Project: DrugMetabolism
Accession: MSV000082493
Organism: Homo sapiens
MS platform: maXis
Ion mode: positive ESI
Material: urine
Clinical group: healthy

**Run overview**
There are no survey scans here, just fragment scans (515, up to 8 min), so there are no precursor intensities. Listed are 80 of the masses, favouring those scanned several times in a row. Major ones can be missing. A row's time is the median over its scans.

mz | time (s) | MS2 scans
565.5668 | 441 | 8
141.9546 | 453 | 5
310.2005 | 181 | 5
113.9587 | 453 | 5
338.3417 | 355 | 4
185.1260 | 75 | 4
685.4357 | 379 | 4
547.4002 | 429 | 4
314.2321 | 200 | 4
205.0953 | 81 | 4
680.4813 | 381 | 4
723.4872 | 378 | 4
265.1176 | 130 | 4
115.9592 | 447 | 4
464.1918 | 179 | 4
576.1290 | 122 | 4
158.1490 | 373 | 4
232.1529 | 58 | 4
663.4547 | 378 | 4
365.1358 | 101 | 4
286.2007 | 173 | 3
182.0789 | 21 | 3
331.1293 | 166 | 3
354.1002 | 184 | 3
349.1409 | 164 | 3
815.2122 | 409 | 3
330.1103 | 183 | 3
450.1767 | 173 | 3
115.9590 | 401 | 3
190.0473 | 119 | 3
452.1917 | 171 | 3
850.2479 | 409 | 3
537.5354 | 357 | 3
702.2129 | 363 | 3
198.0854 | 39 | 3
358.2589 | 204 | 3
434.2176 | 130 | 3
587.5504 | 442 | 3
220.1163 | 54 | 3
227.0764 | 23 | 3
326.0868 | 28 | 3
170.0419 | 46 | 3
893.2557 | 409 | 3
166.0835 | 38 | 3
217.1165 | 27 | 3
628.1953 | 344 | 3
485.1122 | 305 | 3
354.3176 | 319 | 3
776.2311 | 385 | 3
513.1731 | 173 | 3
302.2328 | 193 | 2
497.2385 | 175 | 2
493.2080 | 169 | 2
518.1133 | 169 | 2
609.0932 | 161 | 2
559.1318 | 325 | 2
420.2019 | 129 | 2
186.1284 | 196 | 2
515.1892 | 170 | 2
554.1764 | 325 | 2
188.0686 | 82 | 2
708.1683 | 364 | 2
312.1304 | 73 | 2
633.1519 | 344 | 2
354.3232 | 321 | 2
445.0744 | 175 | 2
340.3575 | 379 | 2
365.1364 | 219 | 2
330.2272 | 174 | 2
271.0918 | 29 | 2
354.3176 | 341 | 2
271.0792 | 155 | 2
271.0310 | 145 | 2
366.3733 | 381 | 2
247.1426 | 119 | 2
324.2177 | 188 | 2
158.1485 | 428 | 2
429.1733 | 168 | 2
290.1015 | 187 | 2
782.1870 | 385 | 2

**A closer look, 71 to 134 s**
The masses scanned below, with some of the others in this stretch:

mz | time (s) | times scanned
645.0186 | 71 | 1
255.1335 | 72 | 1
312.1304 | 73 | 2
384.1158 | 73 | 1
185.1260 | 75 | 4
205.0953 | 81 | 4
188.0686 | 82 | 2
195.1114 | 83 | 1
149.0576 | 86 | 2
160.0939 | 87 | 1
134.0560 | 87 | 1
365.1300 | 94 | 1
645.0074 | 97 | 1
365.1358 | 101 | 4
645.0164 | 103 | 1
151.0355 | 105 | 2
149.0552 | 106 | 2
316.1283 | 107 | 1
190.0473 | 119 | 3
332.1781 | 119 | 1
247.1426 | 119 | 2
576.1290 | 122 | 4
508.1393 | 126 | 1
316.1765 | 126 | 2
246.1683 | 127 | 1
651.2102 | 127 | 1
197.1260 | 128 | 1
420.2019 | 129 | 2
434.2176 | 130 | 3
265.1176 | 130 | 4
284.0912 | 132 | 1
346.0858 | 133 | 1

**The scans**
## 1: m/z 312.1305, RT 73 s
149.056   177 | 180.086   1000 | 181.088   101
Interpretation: Tentatively N2,N2-Dimethylguanosine, CN(C)c1nc2c(ncn2C2OC(CO)C(O)C2O)c(=O)[nH]1 or a related isomer (C12H17N5O5, [M+H]+). (p = 0.55).
Candidates for C12H17N5O5 [M+H]+, with the chance of each: N2,N2-Dimethylguanosine, CN(C)c1nc2c(ncn2C2OC(CO)C(O)C2O)c(=O)[nH]1 0.48; none of these 0.52

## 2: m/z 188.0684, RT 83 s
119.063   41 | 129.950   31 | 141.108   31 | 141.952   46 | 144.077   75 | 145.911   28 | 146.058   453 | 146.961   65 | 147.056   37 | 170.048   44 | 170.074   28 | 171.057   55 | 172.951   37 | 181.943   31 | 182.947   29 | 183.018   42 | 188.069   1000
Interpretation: Ion formula probably C11H10NO2+. This scan alone may not settle the call. (p = 0.86)

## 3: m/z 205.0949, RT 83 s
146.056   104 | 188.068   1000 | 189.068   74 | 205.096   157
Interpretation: [M+H]+ of C11H12N2O2, probably Tryptophan, NC(Cc1c[nH]c2ccccc12)C(=O)O. This scan alone may not settle the call. (p = 0.80).
Candidates for C11H12N2O2 [M+H]+, with the chance of each: Tryptophan, NC(Cc1c[nH]c2ccccc12)C(=O)O 0.80; none of these 0.20

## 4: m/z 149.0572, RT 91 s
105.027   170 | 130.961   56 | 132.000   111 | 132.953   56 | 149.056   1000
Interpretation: Ion formula probably C7H10NaO2+. This scan alone may not settle the call.

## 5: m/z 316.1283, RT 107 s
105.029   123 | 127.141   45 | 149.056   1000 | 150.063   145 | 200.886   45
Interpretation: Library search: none. Tentative formulas, best first: C16H18N3O4+, score 0.55. Top candidate: [M+H]+ of C16H17N3O4.

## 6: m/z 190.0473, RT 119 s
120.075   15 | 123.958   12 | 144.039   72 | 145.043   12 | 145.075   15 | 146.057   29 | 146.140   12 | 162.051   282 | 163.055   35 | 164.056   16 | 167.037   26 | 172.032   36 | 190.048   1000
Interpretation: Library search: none. Tentative formulas, best first: C5H8N3O5+, score 0.08. Precursor loses CO to 162.051, CO2 to 146.057.

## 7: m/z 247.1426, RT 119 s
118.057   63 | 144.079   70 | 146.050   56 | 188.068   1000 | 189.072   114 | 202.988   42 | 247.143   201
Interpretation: The ion is C14H19N2O2+. This scan alone may not settle the call. (p = 0.92)

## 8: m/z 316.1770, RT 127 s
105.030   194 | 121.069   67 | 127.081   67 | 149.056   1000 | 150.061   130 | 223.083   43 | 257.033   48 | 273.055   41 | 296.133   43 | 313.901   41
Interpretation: Ion formula probably C15H26NO6+. This scan alone may not settle the call. Much of the strong signal is not assigned to this ion.

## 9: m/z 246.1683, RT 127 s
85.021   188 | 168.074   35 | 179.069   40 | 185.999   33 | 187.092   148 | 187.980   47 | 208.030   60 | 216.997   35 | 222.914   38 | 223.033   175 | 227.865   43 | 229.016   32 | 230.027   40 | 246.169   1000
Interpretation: Ion formula probably C12H24NO4+. This scan alone may not settle the call.

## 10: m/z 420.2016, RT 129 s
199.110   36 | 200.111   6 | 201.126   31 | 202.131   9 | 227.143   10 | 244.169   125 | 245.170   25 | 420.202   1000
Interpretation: Tentatively O=C(O)C1OC(Oc2ccc3c(c2)C24CCCCC2C(C3)NCC4)C(O)C(O)C1O or a related isomer (C22H29NO7, [M+H]+). (p = 0.68) Likely class: Morphinans.

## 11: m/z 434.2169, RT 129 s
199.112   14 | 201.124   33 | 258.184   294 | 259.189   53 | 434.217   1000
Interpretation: Tentatively dextrorphan O-glucuronide, CN1CCC23CCCCC2C1Cc1ccc(OC2OC(C(=O)O)C(O)C(O)C2O)cc13 or a related isomer (C23H31NO7, [M+H]+). (p = 0.68) Likely class: Morphinans.

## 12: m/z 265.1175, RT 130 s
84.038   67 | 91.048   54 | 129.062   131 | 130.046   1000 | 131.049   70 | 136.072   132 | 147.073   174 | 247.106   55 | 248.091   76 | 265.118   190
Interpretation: [M+H]+ of C13H16N2O4: Phenylacetylglutamine, NC(=O)CCC(NC(=O)Cc1ccccc1)C(=O)O. Much of the strong signal is not assigned to this ion.

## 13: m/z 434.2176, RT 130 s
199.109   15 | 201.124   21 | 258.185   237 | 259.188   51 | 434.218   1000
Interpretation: Tentatively dextrorphan O-glucuronide, CN1CCC23CCCCC2C1Cc1ccc(OC2OC(C(=O)O)C(O)C(O)C2O)cc13 or a related isomer (C23H31NO7, [M+H]+). (p = 0.68) Likely class: Morphinans.

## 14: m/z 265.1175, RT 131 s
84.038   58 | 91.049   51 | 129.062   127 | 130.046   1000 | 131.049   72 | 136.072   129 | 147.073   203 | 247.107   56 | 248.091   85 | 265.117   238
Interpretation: [M+H]+ of C13H16N2O4: Phenylacetylglutamine, NC(=O)CCC(NC(=O)Cc1ccccc1)C(=O)O. Much of the strong signal is not assigned to this ion.

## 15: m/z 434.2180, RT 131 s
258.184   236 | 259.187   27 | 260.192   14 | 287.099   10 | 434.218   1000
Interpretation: Ion formula probably C23H32NO7+. (p = 0.65).
Candidates for C23H31NO7 [M+H]+, with the chance of each: dextrorphan O-glucuronide, CN1CCC23CCCCC2C1Cc1ccc(OC2OC(C(=O)O)C(O)C(O)C2O)cc13 0.39; CN1CCC23CCC1CC2CCc1ccc(OC2OC(C(=O)O)C(O)C(O)C2O)cc13 0.15; none of these 0.46

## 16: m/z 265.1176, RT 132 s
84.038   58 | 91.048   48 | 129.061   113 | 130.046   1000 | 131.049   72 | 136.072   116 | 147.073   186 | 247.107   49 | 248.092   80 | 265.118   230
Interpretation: [M+H]+ of C13H16N2O4: Phenylacetylglutamine, NC(=O)CCC(NC(=O)Cc1ccccc1)C(=O)O. Much of the strong signal is not assigned to this ion.

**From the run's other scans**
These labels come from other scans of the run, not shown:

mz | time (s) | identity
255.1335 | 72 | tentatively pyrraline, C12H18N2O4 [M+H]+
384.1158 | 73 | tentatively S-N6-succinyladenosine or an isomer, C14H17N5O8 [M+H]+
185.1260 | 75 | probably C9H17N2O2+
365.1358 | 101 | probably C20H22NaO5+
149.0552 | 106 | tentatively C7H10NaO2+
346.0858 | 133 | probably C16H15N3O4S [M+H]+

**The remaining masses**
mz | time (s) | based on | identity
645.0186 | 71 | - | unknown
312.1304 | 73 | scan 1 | tentatively N2,N2-Dimethylguanosine or an isomer, C12H17N5O5 [M+H]+
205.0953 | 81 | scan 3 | likely Tryptophan, C11H12N2O2 [M+H]+
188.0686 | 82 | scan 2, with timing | probably [M+H-NH3]+ of the molecule that gives 205.0953 (likely Tryptophan)
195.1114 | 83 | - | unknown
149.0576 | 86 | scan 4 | tentatively C7H10NaO2+
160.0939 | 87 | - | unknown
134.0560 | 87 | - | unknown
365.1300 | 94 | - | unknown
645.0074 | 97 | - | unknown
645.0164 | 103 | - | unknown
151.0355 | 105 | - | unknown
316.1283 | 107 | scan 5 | unknown
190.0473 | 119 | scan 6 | unknown
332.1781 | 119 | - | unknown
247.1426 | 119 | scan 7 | probably C14H19N2O2+
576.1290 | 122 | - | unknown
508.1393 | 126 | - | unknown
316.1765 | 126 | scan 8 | tentatively C15H26NO6+ (the spectrum may be mixed)
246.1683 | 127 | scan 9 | tentatively C12H24NO4+
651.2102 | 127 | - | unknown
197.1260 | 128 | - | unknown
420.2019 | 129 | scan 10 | tentatively O=C(O)C1OC(Oc2ccc3c(c2)C24CCCCC2C(C3)NCC4)C(O)C(O)C1O or an isomer, C22H29NO7 [M+H]+
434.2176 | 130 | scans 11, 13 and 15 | tentatively dextrorphan O-glucuronide or an isomer, C23H31NO7 [M+H]+
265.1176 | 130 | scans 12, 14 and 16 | likely Phenylacetylglutamine, C13H16N2O4 [M+H]+ (the spectrum may be mixed)
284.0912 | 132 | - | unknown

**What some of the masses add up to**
- At 81 s, 2 masses probably come from one molecule, likely Tryptophan (C11H12N2O2): 205.0953 [M+H]+ and 188.0686 [M+H-NH3]+.